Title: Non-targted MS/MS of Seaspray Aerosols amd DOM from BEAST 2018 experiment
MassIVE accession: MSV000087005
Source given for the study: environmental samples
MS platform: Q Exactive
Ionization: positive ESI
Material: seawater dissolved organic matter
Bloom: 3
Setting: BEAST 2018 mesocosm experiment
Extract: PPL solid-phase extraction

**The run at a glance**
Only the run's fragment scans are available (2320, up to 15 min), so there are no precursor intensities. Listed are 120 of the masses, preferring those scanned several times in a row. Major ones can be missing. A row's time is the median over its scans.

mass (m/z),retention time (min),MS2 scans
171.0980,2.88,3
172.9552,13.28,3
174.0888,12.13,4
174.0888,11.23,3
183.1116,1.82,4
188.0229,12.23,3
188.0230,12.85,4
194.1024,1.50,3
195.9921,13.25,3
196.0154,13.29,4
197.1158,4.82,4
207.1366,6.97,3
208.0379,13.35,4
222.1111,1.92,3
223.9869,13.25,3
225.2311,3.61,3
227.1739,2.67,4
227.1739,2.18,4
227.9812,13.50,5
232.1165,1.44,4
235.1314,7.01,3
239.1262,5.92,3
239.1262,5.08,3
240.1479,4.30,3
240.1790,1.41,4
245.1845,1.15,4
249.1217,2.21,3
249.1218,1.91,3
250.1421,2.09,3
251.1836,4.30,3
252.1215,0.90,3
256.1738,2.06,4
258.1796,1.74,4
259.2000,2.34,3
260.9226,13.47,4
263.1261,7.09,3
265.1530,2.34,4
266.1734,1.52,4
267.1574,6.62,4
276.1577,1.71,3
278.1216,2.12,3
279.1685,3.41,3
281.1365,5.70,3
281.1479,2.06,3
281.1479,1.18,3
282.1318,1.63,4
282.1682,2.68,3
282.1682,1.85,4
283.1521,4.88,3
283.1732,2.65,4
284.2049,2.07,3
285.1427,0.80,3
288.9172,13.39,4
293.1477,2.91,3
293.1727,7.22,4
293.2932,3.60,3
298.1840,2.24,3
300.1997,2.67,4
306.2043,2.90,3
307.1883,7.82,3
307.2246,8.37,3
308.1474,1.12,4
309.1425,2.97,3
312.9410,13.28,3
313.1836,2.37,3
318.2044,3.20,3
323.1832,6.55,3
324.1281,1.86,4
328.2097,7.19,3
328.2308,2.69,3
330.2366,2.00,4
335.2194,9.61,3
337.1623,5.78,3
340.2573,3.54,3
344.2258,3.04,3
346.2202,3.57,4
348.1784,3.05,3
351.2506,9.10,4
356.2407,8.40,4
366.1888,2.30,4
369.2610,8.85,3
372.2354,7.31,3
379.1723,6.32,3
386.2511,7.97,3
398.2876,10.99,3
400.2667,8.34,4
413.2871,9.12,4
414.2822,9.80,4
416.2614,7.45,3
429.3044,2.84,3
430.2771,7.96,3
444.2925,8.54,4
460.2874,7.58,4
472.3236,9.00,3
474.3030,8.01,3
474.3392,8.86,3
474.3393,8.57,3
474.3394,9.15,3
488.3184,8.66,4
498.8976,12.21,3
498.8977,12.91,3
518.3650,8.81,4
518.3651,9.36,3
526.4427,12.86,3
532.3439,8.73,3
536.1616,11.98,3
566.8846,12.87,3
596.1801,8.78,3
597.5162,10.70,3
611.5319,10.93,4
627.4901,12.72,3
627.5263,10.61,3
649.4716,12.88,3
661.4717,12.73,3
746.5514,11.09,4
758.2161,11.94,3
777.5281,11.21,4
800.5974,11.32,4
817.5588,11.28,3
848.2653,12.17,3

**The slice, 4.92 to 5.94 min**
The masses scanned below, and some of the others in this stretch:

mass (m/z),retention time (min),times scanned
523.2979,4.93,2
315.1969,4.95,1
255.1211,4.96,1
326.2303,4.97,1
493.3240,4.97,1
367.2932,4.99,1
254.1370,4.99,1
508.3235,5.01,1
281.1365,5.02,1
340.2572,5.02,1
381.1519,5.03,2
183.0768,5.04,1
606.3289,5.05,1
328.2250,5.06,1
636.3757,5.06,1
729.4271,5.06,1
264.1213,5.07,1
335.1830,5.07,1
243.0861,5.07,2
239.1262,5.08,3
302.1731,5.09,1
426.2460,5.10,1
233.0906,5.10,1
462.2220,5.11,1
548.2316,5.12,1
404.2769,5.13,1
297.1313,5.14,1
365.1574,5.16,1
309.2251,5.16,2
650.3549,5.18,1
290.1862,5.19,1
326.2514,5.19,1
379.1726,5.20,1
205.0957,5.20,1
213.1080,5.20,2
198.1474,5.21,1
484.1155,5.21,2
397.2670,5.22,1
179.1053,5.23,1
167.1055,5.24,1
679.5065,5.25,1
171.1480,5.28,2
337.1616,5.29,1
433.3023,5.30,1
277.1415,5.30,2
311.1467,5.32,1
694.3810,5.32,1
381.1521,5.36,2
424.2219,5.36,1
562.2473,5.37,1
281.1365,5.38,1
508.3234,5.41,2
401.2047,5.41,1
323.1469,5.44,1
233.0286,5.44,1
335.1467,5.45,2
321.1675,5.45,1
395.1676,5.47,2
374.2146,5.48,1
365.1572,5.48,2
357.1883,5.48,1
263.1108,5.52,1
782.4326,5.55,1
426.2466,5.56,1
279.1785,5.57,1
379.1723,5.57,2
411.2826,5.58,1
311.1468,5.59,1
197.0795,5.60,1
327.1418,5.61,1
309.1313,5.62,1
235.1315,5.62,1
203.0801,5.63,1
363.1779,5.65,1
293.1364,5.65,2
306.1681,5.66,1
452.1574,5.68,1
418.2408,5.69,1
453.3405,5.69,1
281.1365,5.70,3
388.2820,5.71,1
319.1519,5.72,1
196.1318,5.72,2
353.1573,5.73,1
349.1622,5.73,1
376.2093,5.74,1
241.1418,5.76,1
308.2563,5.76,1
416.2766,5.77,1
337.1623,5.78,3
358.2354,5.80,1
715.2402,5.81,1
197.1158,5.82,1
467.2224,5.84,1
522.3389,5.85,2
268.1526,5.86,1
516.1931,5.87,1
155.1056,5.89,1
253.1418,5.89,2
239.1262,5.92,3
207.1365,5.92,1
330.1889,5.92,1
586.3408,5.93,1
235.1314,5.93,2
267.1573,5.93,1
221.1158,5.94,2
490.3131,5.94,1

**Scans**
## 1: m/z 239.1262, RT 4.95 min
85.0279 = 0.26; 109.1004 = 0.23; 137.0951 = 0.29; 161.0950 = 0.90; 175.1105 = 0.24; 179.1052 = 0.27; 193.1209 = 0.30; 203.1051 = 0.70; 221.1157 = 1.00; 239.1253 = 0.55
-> C13H19O4+; most likely C13H18O4 as [M+H]+. No structure assigned. Estimated probability 0.82.
Assigned peaks:
  85.0279 C4H5O2+
  109.1004 C8H13+
  137.0951 C9H13O+
  161.0950 C11H13O+ loss of C2H6O3
  175.1105 C12H15O+ loss of CH2O2 + H2O
  179.1052 C11H15O2+ loss of C2H4O2
  193.1209 C12H17O2+ loss of CH2O2
  203.1051 C13H15O2+ loss of 2 H2O
  221.1157 C13H17O3+ loss of H2O
  239.1253 C13H19O4+ (precursor)

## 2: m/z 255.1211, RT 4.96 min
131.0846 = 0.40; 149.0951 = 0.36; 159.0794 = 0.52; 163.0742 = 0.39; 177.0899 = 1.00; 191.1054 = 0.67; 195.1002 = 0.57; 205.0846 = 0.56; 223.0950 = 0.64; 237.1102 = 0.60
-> C13H19O5+; most likely C13H18O5 as [M+H]+. No structure assigned. Estimated probability 0.84.
Assigned peaks:
  131.0846 C10H11+
  149.0951 C10H13O+
  159.0794 C11H11O+
  163.0742 C10H11O2+ loss of C3H8O3
  177.0899 C11H13O2+ loss of C2H6O3
  191.1054 C12H15O2+ loss of CH2O2 + H2O
  195.1002 C11H15O3+ loss of C2H4O2
  205.0846 C12H13O3+
  223.0950 C12H15O4+ loss of CH4O
  237.1102 C13H17O4+ loss of H2O

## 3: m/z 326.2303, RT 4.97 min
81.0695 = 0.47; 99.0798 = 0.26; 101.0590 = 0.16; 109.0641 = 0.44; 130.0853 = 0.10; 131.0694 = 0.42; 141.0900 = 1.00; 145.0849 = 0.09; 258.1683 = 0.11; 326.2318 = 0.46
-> Ion formula C18H32NO4+; adduct and structure open. Estimated probability 0.99.
Assigned peaks:
  81.0695 C6H9+
  99.0798 C6H11O+
  101.0590 C5H9O2+
  109.0641 C7H9O+
  130.0853 C6H12NO2+
  131.0694 C6H11O3+
  141.0900 C8H13O2+
  145.0849 C7H13O3+
  258.1683 C13H24NO4+ loss of C5H8
  326.2318 C18H32NO4+ (precursor)

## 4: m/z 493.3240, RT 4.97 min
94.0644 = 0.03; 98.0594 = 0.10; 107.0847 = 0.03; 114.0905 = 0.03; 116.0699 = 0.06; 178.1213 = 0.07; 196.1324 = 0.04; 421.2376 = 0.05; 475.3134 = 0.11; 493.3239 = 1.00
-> Tentative composition C27H45N2O6+. Estimated probability 0.84.
Assigned peaks:
  94.0644 C6H8N+
  98.0594 C5H8NO+
  107.0847 C8H11+
  114.0905 C6H12NO+
  116.0699 C5H10NO2+
  178.1213 C11H16NO+
  196.1324 C11H18NO2+
  475.3134 C27H43N2O5+ loss of H2O
  493.3239 C27H45N2O6+ (precursor)

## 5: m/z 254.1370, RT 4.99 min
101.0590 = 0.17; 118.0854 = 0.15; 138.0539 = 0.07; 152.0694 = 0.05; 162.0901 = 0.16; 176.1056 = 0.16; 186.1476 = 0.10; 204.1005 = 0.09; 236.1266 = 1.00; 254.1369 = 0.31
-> C13H20NO4+; most likely C13H19NO4 as [M+H]+. No structure assigned. Estimated probability 0.96.
Assigned peaks:
  101.0590 C5H9O2+
  118.0854 C5H12NO2+
  138.0539 C7H8NO2+
  152.0694 C8H10NO2+
  162.0901 C10H12NO+ loss of C3H8O3
  176.1056 C11H14NO+ loss of C2H6O3
  204.1005 C12H14NO2+
  236.1266 C13H18NO3+ loss of H2O
  254.1369 C13H20NO4+ (precursor)

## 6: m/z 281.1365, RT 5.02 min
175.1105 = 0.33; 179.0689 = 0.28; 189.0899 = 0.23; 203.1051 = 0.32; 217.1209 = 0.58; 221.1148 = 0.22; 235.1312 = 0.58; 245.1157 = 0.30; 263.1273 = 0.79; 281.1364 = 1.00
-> C15H21O5+; most likely C15H20O5 as [M+H]+. No structure assigned. Estimated probability 0.92.
Assigned peaks:
  175.1105 C12H15O+
  179.0689 C10H11O3+
  189.0899 C12H13O2+ loss of C3H8O3
  203.1051 C13H15O2+ loss of C2H6O3
  217.1209 C14H17O2+ loss of CH2O2 + H2O
  235.1312 C14H19O3+ loss of CH2O2
  245.1157 C15H17O3+ loss of 2 H2O
  281.1364 C15H21O5+ (precursor)

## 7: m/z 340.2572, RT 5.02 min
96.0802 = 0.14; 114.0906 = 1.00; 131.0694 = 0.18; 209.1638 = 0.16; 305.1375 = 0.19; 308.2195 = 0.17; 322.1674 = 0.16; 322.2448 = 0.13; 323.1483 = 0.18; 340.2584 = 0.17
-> C18H34N3O3+; most likely C18H33N3O3 as [M+H]+. No structure assigned. This scan alone may not settle the call. Estimated probability 0.83.
Possible structures for C18H33N3O3 [M+H]+ (probability):
  O=C1CCCCCNC(=O)CCCCCNC(=O)CCCCCN1: 0.20
  none of these: 0.80
Assigned peaks:
  96.0802 C6H10N+
  114.0906 C6H12NO+
  131.0694 C6H11O3+
  209.1638 C12H21N2O+
  340.2584 C18H34N3O3+ (precursor)

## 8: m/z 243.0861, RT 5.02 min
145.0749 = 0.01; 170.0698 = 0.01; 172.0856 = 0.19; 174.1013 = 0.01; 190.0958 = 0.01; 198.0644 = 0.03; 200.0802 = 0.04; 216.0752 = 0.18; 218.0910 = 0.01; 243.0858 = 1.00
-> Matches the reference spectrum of lumichrome. Formula C12H10N4O2, ion [M+H]+, structure n1c2cc(C)c(C)cc2nc2[nH]c(=O)[nH]c(=O)c12. Class: Organoheterocyclic compounds > Pteridines and derivatives.
Assigned peaks:
  172.0856 C10H10N3+ loss of C2HNO2
  198.0644 C11H8N3O+ loss of CH3NO
  200.0802 C11H10N3O+ loss of HNCO
  216.0752 C11H10N3O2+ loss of HCN
  243.0858 C12H11N4O2+ (precursor)

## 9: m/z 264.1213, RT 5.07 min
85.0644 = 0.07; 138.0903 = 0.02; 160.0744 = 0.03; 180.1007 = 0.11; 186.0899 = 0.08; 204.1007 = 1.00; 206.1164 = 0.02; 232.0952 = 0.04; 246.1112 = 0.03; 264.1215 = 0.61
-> Ion formula C14H18NO4+; adduct and structure open. Estimated probability 1.00.
Assigned peaks:
  85.0644 C5H9O+
  180.1007 C10H14NO2+ loss of C4H4O2
  186.0899 C12H12NO+ loss of C2H6O3
  204.1007 C12H14NO2+ loss of C2H4O2
  264.1215 C14H18NO4+ (precursor)

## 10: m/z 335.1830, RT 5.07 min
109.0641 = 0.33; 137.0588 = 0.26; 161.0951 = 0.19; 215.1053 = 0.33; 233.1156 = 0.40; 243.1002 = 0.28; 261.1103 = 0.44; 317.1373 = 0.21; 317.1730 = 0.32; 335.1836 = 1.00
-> Ion formula C19H27O5+; adduct and structure open. Estimated probability 1.00.
Assigned peaks:
  109.0641 C7H9O+
  137.0588 C8H9O2+
  161.0951 C11H13O+
  215.1053 C14H15O2+
  233.1156 C14H17O3+
  261.1103 C15H17O4+ loss of C4H10O
  317.1730 C19H25O4+ loss of H2O
  335.1836 C19H27O5+ (precursor)

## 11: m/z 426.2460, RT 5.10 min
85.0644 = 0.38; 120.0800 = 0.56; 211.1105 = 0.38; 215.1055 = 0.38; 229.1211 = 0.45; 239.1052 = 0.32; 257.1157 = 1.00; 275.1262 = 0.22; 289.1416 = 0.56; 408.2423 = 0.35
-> Ion formula C22H36NO7+; adduct and structure open. Estimated probability 0.97.
Assigned peaks:
  85.0644 C5H9O+
  211.1105 C15H15O+
  215.1055 C14H15O2+
  229.1211 C15H17O2+

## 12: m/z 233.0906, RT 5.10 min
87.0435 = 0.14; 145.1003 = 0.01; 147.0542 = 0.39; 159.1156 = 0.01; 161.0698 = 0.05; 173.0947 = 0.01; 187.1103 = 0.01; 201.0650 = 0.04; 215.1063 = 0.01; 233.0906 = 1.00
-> C12H13N2O3+; most likely C12H12N2O3 as [M+H]+. No structure assigned. Estimated probability 0.97.
Possible structures for C12H12N2O3 [M+H]+ (probability):
  methyl 3-(4-oxoquinazolin-3-yl)propanoate, COC(=O)CCn1cnc2ccccc2c1=O: 0.23
  none of these: 0.77
Assigned peaks:
  87.0435 C4H7O2+
  147.0542 C8H7N2O+ loss of C4H6O2
  161.0698 C9H9N2O+ loss of C3H4O2
  201.0650 C11H9N2O2+ loss of CH4O
  233.0906 C12H13N2O3+ (precursor)

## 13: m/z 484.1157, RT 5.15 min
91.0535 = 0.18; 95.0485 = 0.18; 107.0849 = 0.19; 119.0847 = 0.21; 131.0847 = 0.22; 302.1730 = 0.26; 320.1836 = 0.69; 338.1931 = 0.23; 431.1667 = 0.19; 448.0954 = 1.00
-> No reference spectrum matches. Formula: undetermined. Neutral losses: 2 H2O to 448.0954. Low-mass fragments fit 131.0847 C10H11+, 119.0847 C9H11+, 107.0849 C8H11+, 95.0485 C6H7O+, 91.0535 C7H7+. Often a marker: 91.0535 (benzyl or tropylium); isomers are possible.

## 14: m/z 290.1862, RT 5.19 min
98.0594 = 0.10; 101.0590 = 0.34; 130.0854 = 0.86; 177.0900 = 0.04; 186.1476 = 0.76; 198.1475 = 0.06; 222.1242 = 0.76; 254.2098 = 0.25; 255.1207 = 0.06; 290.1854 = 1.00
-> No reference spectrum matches. Formula candidates: C14H29NO3P+ 0.45. Neutral losses: HCl to 254.2098, C5H8 to 222.1242. Low-mass fragments fit 130.0854 C6H12NO2+, 101.0590 C5H9O2+, 98.0594 C5H8NO+.

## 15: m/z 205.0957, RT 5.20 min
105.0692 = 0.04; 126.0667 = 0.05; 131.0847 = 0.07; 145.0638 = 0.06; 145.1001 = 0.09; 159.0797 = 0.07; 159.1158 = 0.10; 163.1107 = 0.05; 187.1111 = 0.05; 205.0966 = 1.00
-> Tentative composition C11H13N2O2+. Estimated probability 0.65.
Assigned peaks:
  105.0692 C8H9+
  131.0847 C10H11+ loss of CH2N2O2
  145.0638 C10H9O+ loss of CH4N2O
  205.0966 C11H13N2O2+ (precursor)

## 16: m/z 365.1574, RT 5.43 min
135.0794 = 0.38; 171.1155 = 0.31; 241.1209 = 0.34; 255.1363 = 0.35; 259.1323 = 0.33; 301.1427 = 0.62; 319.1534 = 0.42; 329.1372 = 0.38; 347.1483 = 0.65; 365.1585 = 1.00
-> C19H25O7+; most likely C19H24O7 as [M+H]+. No structure assigned. Estimated probability 0.86.
Assigned peaks:
  135.0794 C9H11O+
  171.1155 C13H15+
  241.1209 C16H17O2+
  255.1363 C17H19O2+
  365.1585 C19H25O7+ (precursor)

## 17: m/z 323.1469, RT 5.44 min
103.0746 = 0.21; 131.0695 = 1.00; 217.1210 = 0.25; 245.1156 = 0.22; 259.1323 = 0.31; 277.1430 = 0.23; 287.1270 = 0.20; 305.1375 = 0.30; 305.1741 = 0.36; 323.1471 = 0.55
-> C17H23O6+; most likely C17H22O6 as [M+H]+. No structure assigned. Estimated probability 0.85.
Assigned peaks:
  103.0746 C5H11O2+
  131.0695 C6H11O3+
  217.1210 C14H17O2+
  245.1156 C15H17O3+ loss of C2H6O3
  323.1471 C17H23O6+ (precursor)

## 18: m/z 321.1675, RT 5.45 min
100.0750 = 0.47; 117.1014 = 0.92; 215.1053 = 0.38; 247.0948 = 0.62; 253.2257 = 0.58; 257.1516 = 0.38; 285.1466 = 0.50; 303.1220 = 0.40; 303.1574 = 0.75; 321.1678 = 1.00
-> C18H25O5+; most likely C18H24O5 as [M+H]+. No structure assigned. Estimated probability 0.83.
Assigned peaks:
  215.1053 C14H15O2+
  247.0948 C14H15O4+ loss of C4H10O
  257.1516 C17H21O2+ loss of CH2O2 + H2O
  285.1466 C18H21O3+ loss of 2 H2O
  303.1574 C18H23O4+ loss of H2O
  321.1678 C18H25O5+ (precursor)

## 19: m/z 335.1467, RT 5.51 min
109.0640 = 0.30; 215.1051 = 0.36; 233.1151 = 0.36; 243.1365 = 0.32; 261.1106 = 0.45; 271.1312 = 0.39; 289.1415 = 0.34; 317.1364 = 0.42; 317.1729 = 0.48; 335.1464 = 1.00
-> Ion formula C18H23O6+; adduct and structure open. Estimated probability 0.92.
Assigned peaks:
  109.0640 C7H9O+
  215.1051 C14H15O2+
  233.1151 C14H17O3+
  243.1365 C16H19O2+ loss of C2H4O4
  261.1106 C15H17O4+ loss of C3H6O2
  271.1312 C17H19O3+ loss of CH2O2 + H2O
  289.1415 C17H21O4+ loss of CH2O2
  317.1364 C18H21O5+ loss of H2O
  335.1464 C18H23O6+ (precursor)

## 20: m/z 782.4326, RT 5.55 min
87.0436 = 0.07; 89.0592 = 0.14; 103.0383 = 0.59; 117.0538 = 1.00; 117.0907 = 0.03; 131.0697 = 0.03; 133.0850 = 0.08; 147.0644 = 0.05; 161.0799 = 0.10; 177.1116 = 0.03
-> [M+NH4]+ of C33H64O19; best candidate, uncertain: COC(=O)COCCOCCOCCOCCOCCOCCOCCOCCOCCOCCOCCOCCOCCOCCOCC(=O)O. Estimated probability 0.66. Likely class: Carboxylic acids and derivatives.
Possible structures for C33H64O19 [M+NH4]+ (probability):
  COC(=O)COCCOCCOCCOCCOCCOCCOCCOCCOCCOCCOCCOCCOCCOCCOCC(=O)O: 0.66
  none of these: 0.34
Assigned peaks:
  87.0436 C4H7O2+
  89.0592 C4H9O2+
  103.0383 C4H7O3+
  117.0538 C5H9O3+
  133.0850 C6H13O3+
  147.0644 C6H11O4+
  161.0799 C7H13O4+

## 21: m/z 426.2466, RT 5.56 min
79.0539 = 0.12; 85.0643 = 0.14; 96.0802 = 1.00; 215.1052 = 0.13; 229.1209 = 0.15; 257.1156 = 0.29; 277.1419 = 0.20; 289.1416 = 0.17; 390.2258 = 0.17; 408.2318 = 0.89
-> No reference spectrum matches. Formula: undetermined. Neutral losses: 2 H2O to 390.2258. Low-mass fragments fit 96.0802 C6H10N+, 85.0643 C5H9O+, 79.0539 C6H7+.

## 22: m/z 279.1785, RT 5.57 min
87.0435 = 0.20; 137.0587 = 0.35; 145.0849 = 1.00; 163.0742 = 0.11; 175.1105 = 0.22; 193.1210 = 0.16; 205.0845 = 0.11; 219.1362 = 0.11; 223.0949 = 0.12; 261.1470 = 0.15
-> C13H27O6+; most likely C13H26O6 as [M+H]+. No structure assigned. Estimated probability 0.85.
Assigned peaks:
  87.0435 C4H7O2+
  137.0587 C8H9O2+
  145.0849 C7H13O3+
  163.0742 C10H11O2+
  175.1105 C12H15O+
  193.1210 C12H17O2+

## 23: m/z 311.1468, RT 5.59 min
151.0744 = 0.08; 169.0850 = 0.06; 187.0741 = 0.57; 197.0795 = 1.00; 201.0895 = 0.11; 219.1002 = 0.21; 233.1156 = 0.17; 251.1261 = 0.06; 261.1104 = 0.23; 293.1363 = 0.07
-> Tentatively COC1=C(OC)C(=O)C(CCC(C)CCC(=O)O)=C(C)C1=O or a related isomer (C16H22O6, [M+H]+). Estimated probability 0.50.
Possible structures for C16H22O6 [M+H]+ (probability):
  COC1=C(OC)C(=O)C(CCC(C)CCC(=O)O)=C(C)C1=O: 0.21
  none of these: 0.79
Assigned peaks:
  151.0744 C9H11O2+
  169.0850 C9H13O3+
  197.0795 C10H13O4+
  201.0895 C13H13O2+
  219.1002 C13H15O3+ loss of C3H8O3
  233.1156 C14H17O3+ loss of C2H6O3
  251.1261 C14H19O4+ loss of C2H4O2
  261.1104 C15H17O4+
  293.1363 C16H21O5+ loss of H2O

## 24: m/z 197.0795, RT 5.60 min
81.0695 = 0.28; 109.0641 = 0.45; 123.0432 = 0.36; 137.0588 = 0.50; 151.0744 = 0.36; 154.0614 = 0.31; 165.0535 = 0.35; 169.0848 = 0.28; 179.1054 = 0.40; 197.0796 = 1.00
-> Ion formula C10H13O4+; adduct and structure open. Estimated probability 1.00.
Assigned peaks:
  81.0695 C6H9+
  109.0641 C7H9O+ loss of C3H4O3
  123.0432 C7H7O2+ loss of C3H6O2
  137.0588 C8H9O2+ loss of C2H4O2
  151.0744 C9H11O2+ loss of CH2O2
  154.0614 C8H10O3+•
  165.0535 C9H9O3+ loss of CH4O
  169.0848 C9H13O3+ loss of CO
  197.0796 C10H13O4+ (precursor)

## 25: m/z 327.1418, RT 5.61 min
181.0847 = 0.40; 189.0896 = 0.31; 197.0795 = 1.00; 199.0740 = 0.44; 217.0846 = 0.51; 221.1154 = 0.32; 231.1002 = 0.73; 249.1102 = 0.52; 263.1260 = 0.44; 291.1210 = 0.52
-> C16H23O7+; most likely C16H22O7 as [M+H]+. No structure assigned. Estimated probability 0.96.
Possible structures for C16H22O7 [M+H]+ (probability):
  COC1=C(OC)C(=O)C(CCC(C)(O)CCC(=O)O)=C(C)C1=O (in silico): 0.13
  Boletunone A, COCC1=CCC2(C)C(O)C3C(C)COC(=O)C3OC2(O)C1=O: 0.04
  none of these: 0.83
Assigned peaks:
  181.0847 C10H13O3+
  189.0896 C12H13O2+
  197.0795 C10H13O4+
  199.0740 C13H11O2+
  217.0846 C13H13O3+
  221.1154 C13H17O3+
  231.1002 C14H15O3+
  249.1102 C14H17O4+ loss of C2H6O3
  263.1260 C15H19O4+ loss of CH2O2 + H2O
  291.1210 C16H19O5+ loss of 2 H2O

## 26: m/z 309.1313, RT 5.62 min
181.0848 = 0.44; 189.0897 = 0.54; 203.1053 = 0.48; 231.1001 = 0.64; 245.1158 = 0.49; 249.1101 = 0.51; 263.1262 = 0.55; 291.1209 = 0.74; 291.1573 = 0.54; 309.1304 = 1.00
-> Appears at about the same time as scan 25, and the two masses fit one molecule, C16H22O7, as [M+H]+ there and [M+H-H2O]+ here. That would make the ion C16H21O6+.
Assigned peaks:
  181.0848 C10H13O3+
  189.0897 C12H13O2+
  203.1053 C13H15O2+
  231.1001 C14H15O3+ loss of C2H6O3
  245.1158 C15H17O3+ loss of CH2O2 + H2O
  249.1101 C14H17O4+ loss of C2H4O2
  263.1262 C15H19O4+ loss of CH2O2
  291.1209 C16H19O5+ loss of H2O
  309.1304 C16H21O6+ (precursor)

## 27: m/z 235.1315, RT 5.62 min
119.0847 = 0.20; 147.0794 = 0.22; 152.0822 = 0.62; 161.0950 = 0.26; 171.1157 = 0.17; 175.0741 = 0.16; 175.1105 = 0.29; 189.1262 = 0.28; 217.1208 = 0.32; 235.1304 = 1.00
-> Ion formula C14H19O3+; adduct and structure open. Estimated probability 1.00.
Assigned peaks:
  119.0847 C9H11+
  147.0794 C10H11O+ loss of C4H8O2
  152.0822 C9H12O2+•
  161.0950 C11H13O+ loss of C3H6O2
  171.1157 C13H15+ loss of CH2O2 + H2O
  175.0741 C11H11O2+ loss of C3H8O
  175.1105 C12H15O+ loss of C2H4O2
  189.1262 C13H17O+ loss of CH2O2
  217.1208 C14H17O2+ loss of H2O
  235.1304 C14H19O3+ (precursor)

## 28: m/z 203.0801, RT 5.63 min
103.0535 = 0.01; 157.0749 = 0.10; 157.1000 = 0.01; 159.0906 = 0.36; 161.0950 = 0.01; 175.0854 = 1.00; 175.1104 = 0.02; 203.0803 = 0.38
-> C11H11N2O2+; most likely C11H10N2O2 as [M+H]+. No structure assigned. Estimated probability 0.97.
Possible structures for C11H10N2O2 [M+H]+ (probability):
  6,7-dimethylquinoxaline-2-carboxylic acid, Cc1cc2ncc(C(=O)O)nc2cc1C: 0.29
  none of these: 0.71
Assigned peaks:
  157.0749 C10H9N2+ loss of CH2O2
  159.0906 C10H11N2+ loss of CO2
  175.0854 C10H11N2O+ loss of CO
  203.0803 C11H11N2O2+ (precursor)

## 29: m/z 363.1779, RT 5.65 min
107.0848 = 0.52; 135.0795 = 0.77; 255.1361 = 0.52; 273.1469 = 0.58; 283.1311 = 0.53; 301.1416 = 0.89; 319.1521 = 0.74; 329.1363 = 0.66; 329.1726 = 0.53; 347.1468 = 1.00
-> Ion formula C20H27O6+; adduct and structure open. Estimated probability 0.99.
Assigned peaks:
  107.0848 C8H11+
  135.0795 C9H11O+
  255.1361 C17H19O2+
  273.1469 C17H21O3+ loss of C3H6O3
  283.1311 C18H19O3+
  301.1416 C18H21O4+ loss of C2H6O2
  319.1521 C18H23O5+ loss of C2H4O
  329.1363 C19H21O5+
  347.1468 C19H23O6+ loss of CH4

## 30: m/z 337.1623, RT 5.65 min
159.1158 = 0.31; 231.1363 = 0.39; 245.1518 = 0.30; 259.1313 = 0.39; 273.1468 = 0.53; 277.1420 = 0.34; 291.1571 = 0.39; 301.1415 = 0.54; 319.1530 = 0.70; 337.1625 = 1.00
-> C18H25O6+; most likely C18H24O6 as [M+H]+. No structure assigned. Estimated probability 0.93.
Assigned peaks:
  159.1158 C12H15+
  231.1363 C15H19O2+
  245.1518 C16H21O2+ loss of C2H4O4
  259.1313 C16H19O3+ loss of C2H6O3
  273.1468 C17H21O3+ loss of CH2O2 + H2O
  277.1420 C16H21O4+ loss of C2H4O2
  291.1571 C17H23O4+ loss of CH2O2
  301.1415 C18H21O4+ loss of 2 H2O
  337.1625 C18H25O6+ (precursor)

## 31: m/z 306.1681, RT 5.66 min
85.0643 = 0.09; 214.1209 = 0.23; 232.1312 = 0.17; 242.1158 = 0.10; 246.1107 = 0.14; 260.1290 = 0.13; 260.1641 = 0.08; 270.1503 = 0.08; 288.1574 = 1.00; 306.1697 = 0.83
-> C17H24NO4+; most likely C17H23NO4 as [M+H]+. No structure assigned. Estimated probability 0.73.
Assigned peaks:
  85.0643 C5H9O+
  214.1209 C14H16NO+ loss of C3H8O3
  232.1312 C14H18NO2+ loss of C3H6O2
  242.1158 C15H16NO2+
  246.1107 C14H16NO3+ loss of C3H8O
  288.1574 C17H22NO3+ loss of H2O
  306.1697 C17H24NO4+ (precursor)

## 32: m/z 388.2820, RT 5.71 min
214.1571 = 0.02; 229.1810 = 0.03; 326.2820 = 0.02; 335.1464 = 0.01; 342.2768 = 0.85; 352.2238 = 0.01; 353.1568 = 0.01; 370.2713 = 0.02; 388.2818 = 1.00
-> Ion formula C24H38NO3+; adduct and structure open. Estimated probability 1.00.
Assigned peaks:
  342.2768 C23H36NO+ loss of CH2O2
  388.2818 C24H38NO3+ (precursor)

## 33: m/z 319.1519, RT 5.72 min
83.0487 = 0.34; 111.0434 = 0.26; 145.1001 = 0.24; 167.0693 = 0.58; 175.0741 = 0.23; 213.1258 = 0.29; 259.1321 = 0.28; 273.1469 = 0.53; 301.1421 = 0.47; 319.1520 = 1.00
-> Elutes with scan 30, and the two masses fit one molecule, C18H24O6, as [M+H]+ there and [M+H-H2O]+ here. That would make the ion C18H23O5+.
Assigned peaks:
  83.0487 C5H7O+
  111.0434 C6H7O2+
  145.1001 C11H13+
  167.0693 C9H11O3+
  175.0741 C11H11O2+
  213.1258 C15H17O+
  259.1321 C16H19O3+ loss of C2H4O2
  273.1469 C17H21O3+ loss of CH2O2
  301.1421 C18H21O4+ loss of H2O
  319.1520 C18H23O5+ (precursor)

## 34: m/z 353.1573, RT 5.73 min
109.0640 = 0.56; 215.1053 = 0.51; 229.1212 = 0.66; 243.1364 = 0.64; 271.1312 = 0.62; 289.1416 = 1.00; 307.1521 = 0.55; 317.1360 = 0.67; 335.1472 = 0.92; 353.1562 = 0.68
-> C18H25O7+; most likely C18H24O7 as [M+H]+. No structure assigned. Estimated probability 0.95.
Assigned peaks:
  109.0640 C7H9O+
  215.1053 C14H15O2+
  229.1212 C15H17O2+
  243.1364 C16H19O2+
  271.1312 C17H19O3+
  289.1416 C17H21O4+ loss of CH2O2 + H2O
  307.1521 C17H23O5+ loss of CH2O2
  317.1360 C18H21O5+ loss of 2 H2O
  335.1472 C18H23O6+ loss of H2O
  353.1562 C18H25O7+ (precursor)

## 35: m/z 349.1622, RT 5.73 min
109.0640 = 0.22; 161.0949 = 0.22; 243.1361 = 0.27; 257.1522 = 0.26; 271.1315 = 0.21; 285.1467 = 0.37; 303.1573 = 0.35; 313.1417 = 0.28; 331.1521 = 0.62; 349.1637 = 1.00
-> C19H25O6+; most likely C19H24O6 as [M+H]+. No structure assigned. Estimated probability 0.85.
Assigned peaks:
  109.0640 C7H9O+
  161.0949 C11H13O+
  243.1361 C16H19O2+
  257.1522 C17H21O2+ loss of C2H4O4
  271.1315 C17H19O3+ loss of C2H6O3
  285.1467 C18H21O3+ loss of CH2O2 + H2O
  303.1573 C18H23O4+ loss of CH2O2
  313.1417 C19H21O4+ loss of 2 H2O
  331.1521 C19H23O5+ loss of H2O
  349.1637 C19H25O6+ (precursor)

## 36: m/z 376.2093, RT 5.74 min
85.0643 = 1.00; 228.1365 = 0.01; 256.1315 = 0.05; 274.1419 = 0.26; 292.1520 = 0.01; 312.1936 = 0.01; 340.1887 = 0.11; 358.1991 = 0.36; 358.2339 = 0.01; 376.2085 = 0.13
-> Ion formula C21H30NO5+; adduct and structure open. Estimated probability 0.99.
Assigned peaks:
  85.0643 C5H9O+
  256.1315 C16H18NO2+
  274.1419 C16H20NO3+
  340.1887 C21H26NO3+ loss of 2 H2O
  358.1991 C21H28NO4+ loss of H2O
  376.2085 C21H30NO5+ (precursor)

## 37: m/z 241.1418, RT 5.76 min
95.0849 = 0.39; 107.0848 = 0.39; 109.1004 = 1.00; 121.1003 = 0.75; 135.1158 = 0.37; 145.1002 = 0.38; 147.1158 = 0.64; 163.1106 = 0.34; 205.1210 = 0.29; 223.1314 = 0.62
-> Ion formula C13H21O4+; adduct and structure open. Estimated probability 0.99.
Assigned peaks:
  95.0849 C7H11+
  107.0848 C8H11+
  109.1004 C8H13+
  121.1003 C9H13+
  135.1158 C10H15+
  145.1002 C11H13+
  147.1158 C11H15+ loss of C2H6O4
  163.1106 C11H15O+ loss of C2H6O3
  205.1210 C13H17O2+ loss of 2 H2O
  223.1314 C13H19O3+ loss of H2O

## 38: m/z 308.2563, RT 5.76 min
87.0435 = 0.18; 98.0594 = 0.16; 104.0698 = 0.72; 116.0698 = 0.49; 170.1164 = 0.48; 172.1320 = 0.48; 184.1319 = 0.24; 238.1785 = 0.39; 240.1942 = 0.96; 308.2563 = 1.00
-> Ion formula C19H34NO2+; adduct and structure open. Estimated probability 1.00.
Assigned peaks:
  87.0435 C4H7O2+
  98.0594 C5H8NO+
  104.0698 C4H10NO2+
  116.0698 C5H10NO2+
  170.1164 C9H16NO2+
  172.1320 C9H18NO2+
  184.1319 C10H18NO2+
  238.1785 C14H24NO2+ loss of C5H10
  240.1942 C14H26NO2+ loss of C5H8
  308.2563 C19H34NO2+ (precursor)

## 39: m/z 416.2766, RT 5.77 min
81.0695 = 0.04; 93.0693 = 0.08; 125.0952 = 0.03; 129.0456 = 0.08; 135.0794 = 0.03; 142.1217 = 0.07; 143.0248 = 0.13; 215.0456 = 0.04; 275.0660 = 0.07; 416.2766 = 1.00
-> C25H38NO4+; most likely C25H37NO4 as [M+H]+. No structure assigned. Estimated probability 0.72.
Assigned peaks:
  81.0695 C6H9+
  93.0693 C7H9+
  125.0952 C8H13O+
  135.0794 C9H11O+
  142.1217 C8H16NO+
  416.2766 C25H38NO4+ (precursor)

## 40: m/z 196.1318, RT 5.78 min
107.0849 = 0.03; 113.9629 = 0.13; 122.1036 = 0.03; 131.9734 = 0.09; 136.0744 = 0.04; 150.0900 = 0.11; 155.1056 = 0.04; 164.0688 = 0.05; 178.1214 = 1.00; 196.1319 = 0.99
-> Ion formula C11H18NO2+; adduct and structure open. Estimated probability 1.00.
Assigned peaks:
  150.0900 C9H12NO+ loss of C2H6O
  155.1056 C9H15O2+ loss of C2H3N
  178.1214 C11H16NO+ loss of H2O
  196.1319 C11H18NO2+ (precursor)

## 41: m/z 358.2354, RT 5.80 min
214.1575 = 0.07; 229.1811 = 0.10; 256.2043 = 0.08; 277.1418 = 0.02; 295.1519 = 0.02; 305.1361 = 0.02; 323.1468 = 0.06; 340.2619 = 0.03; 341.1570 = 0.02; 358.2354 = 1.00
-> Tentative composition C22H32NO3+. Estimated probability 0.64.
Assigned peaks:
  214.1575 C15H20N+
  229.1811 C16H23N+•
  256.2043 C18H26N+
  358.2354 C22H32NO3+ (precursor)

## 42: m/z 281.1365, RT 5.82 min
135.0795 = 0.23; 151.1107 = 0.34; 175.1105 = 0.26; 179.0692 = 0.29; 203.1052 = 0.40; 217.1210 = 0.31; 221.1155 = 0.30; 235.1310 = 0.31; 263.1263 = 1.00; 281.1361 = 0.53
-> C15H21O5+; most likely C15H20O5 as [M+H]+. No structure assigned. Estimated probability 0.91.
Assigned peaks:
  135.0795 C9H11O+
  151.1107 C10H15O+
  175.1105 C12H15O+
  179.0692 C10H11O3+
  203.1052 C13H15O2+ loss of C2H6O3
  217.1210 C14H17O2+ loss of CH2O2 + H2O
  221.1155 C13H17O3+ loss of C2H4O2
  235.1310 C14H19O3+ loss of CH2O2
  263.1263 C15H19O4+ loss of H2O
  281.1361 C15H21O5+ (precursor)

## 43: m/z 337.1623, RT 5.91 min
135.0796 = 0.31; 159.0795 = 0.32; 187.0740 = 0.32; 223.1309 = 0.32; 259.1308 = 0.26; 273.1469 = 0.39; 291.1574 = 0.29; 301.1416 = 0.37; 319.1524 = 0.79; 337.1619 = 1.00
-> C18H25O6+; most likely C18H24O6 as [M+H]+. No structure assigned. Estimated probability 0.92.
Assigned peaks:
  135.0796 C9H11O+
  159.0795 C11H11O+
  187.0740 C12H11O2+
  223.1309 C13H19O3+
  259.1308 C16H19O3+ loss of C2H6O3
  273.1469 C17H21O3+ loss of CH2O2 + H2O
  291.1574 C17H23O4+ loss of CH2O2
  301.1416 C18H21O4+ loss of 2 H2O
  319.1524 C18H23O5+ loss of H2O
  337.1619 C18H25O6+ (precursor)

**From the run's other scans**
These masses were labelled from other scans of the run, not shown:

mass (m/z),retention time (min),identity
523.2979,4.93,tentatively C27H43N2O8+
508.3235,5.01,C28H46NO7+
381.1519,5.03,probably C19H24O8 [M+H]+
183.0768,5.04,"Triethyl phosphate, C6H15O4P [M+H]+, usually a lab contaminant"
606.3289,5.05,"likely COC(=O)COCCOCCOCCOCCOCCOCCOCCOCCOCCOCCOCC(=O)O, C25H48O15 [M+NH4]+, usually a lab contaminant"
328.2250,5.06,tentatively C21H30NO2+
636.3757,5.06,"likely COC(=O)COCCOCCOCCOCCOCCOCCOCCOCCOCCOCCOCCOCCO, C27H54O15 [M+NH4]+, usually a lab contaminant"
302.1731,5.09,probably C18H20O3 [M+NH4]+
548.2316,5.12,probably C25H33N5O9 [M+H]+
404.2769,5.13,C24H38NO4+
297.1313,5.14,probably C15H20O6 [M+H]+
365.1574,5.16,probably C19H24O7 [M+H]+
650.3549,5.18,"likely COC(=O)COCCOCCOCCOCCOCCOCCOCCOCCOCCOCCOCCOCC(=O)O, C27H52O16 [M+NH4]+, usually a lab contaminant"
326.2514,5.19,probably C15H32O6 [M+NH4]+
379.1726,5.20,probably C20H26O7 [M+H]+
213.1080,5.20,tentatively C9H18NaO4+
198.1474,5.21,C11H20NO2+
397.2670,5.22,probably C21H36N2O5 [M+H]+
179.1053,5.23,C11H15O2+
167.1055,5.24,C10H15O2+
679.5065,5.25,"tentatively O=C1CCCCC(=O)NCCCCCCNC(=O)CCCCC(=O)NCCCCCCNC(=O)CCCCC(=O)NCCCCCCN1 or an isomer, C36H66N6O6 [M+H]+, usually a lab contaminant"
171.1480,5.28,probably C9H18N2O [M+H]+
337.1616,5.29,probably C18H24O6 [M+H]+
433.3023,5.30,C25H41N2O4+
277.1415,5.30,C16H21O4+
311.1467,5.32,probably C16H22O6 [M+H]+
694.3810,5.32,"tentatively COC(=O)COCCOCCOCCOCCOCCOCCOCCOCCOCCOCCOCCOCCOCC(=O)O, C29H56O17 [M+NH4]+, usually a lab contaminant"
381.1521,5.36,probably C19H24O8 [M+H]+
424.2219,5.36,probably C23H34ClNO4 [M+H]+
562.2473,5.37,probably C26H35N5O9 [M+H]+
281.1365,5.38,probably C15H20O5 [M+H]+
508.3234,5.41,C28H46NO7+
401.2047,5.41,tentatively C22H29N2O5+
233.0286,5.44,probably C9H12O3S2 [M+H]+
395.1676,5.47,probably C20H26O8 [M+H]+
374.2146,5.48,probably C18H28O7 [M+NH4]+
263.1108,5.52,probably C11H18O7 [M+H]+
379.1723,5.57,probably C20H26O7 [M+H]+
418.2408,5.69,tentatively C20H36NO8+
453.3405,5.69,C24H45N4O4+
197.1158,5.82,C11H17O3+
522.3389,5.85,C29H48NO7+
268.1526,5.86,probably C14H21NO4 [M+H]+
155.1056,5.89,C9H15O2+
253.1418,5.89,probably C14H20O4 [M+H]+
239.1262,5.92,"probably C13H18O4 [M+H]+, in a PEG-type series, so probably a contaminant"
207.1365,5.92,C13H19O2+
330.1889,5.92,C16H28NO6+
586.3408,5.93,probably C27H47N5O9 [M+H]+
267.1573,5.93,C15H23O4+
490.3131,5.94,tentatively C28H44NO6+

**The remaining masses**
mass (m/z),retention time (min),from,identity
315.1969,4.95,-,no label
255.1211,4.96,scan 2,probably C13H18O5 [M+H]+
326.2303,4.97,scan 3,C18H32NO4+
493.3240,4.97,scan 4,tentatively C27H45N2O6+
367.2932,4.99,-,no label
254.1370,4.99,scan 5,probably C13H19NO4 [M+H]+
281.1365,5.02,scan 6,probably C15H20O5 [M+H]+
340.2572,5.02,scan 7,probably C18H33N3O3 [M+H]+
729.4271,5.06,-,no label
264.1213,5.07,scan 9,C14H18NO4+
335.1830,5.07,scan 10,C19H27O5+
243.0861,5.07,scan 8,"putatively lumichrome, C12H10N4O2 [M+H]+"
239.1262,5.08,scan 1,probably C13H18O4 [M+H]+
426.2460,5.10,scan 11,C22H36NO7+
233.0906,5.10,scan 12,probably C12H12N2O3 [M+H]+
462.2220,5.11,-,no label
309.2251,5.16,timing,probably [M+H]+ of the molecule that gives 326.2514 (C15H32O6)
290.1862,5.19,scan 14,no label
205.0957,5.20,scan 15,tentatively C11H13N2O2+
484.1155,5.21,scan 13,no label
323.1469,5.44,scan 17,probably C17H22O6 [M+H]+
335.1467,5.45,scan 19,C18H23O6+
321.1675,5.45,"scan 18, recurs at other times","probably C18H24O5 [M+H]+ (perhaps background, or a peak's tail)"
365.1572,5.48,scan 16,probably C19H24O7 [M+H]+
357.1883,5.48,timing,probably [M+H]+ of the molecule that gives 374.2146 (C18H28O7)
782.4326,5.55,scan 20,"tentatively COC(=O)COCCOCCOCCOCCOCCOCCOCCOCCOCCOCCOCCOCCOCCOCCOCC(=O)O, C33H64O19 [M+NH4]+, usually a lab contaminant"
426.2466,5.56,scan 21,no label
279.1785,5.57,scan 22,probably C13H26O6 [M+H]+
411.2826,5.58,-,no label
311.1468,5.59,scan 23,"tentatively COC1=C(OC)C(=O)C(CCC(C)CCC(=O)O)=C(C)C1=O or an isomer, C16H22O6 [M+H]+"
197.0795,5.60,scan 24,C10H13O4+
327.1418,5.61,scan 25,probably C16H22O7 [M+H]+
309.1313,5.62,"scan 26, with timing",probably [M+H-H2O]+ of the molecule that gives 327.1418 (C16H22O7)
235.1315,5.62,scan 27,C14H19O3+
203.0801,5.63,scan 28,probably C11H10N2O2 [M+H]+
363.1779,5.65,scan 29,C20H27O6+
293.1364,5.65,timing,probably [M+H-H2O]+ of the molecule that gives 311.1468 (tentatively COC1=C(OC)C(=O)C(CCC(C)CCC(=O)O)=C(C)C1=O or an isomer)
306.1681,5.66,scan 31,probably C17H23NO4 [M+H]+
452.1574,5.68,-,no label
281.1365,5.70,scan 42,probably C15H20O5 [M+H]+
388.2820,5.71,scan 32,C24H38NO3+
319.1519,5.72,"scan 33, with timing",probably [M+H-H2O]+ of the molecule that gives 337.1623 (C18H24O6)
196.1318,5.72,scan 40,C11H18NO2+
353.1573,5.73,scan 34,probably C18H24O7 [M+H]+
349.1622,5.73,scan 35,probably C19H24O6 [M+H]+
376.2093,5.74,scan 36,C21H30NO5+
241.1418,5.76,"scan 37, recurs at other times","C13H21O4+ (perhaps background, or a peak's tail)"
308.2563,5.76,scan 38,C19H34NO2+
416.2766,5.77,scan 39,probably C25H37NO4 [M+H]+
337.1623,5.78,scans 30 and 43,probably C18H24O6 [M+H]+
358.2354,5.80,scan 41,tentatively C22H32NO3+
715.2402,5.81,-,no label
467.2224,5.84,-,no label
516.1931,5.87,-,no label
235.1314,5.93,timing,probably [M+H-H2O]+ of the molecule that gives 253.1418 (C14H20O4)
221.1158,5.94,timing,"probably [M+H-H2O]+ of the molecule that gives 239.1262 (C13H18O4), in a PEG-type series, so probably a contaminant"

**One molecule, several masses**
- At 5.19 min, 2 masses probably come from one molecule, C15H32O6: 326.2514 [M+NH4]+ and 309.2251 [M+H]+.
- At 5.48 min, 2 masses probably come from one molecule, C18H28O7: 374.2146 [M+NH4]+ and 357.1883 [M+H]+.
- At 5.59 min, 2 masses probably come from one molecule, tentatively COC1=C(OC)C(=O)C(CCC(C)CCC(=O)O)=C(C)C1=O or an isomer (C16H22O6): 311.1468 [M+H]+ and 293.1364 [M+H-H2O]+.
- At 5.61 min, 2 masses probably come from one molecule, C16H22O7: 327.1418 [M+H]+ and 309.1313 [M+H-H2O]+.
- At 5.78 min, 2 masses probably come from one molecule, C18H24O6: 337.1623 [M+H]+ and 319.1519 [M+H-H2O]+.
- At 5.89 min, 2 masses probably come from one molecule, C14H20O4: 253.1418 [M+H]+ and 235.1314 [M+H-H2O]+.
- At 5.92 min, 2 masses probably come from one molecule, C13H18O4, in a PEG-type series, so probably a contaminant: 239.1262 [M+H]+ and 221.1158 [M+H-H2O]+.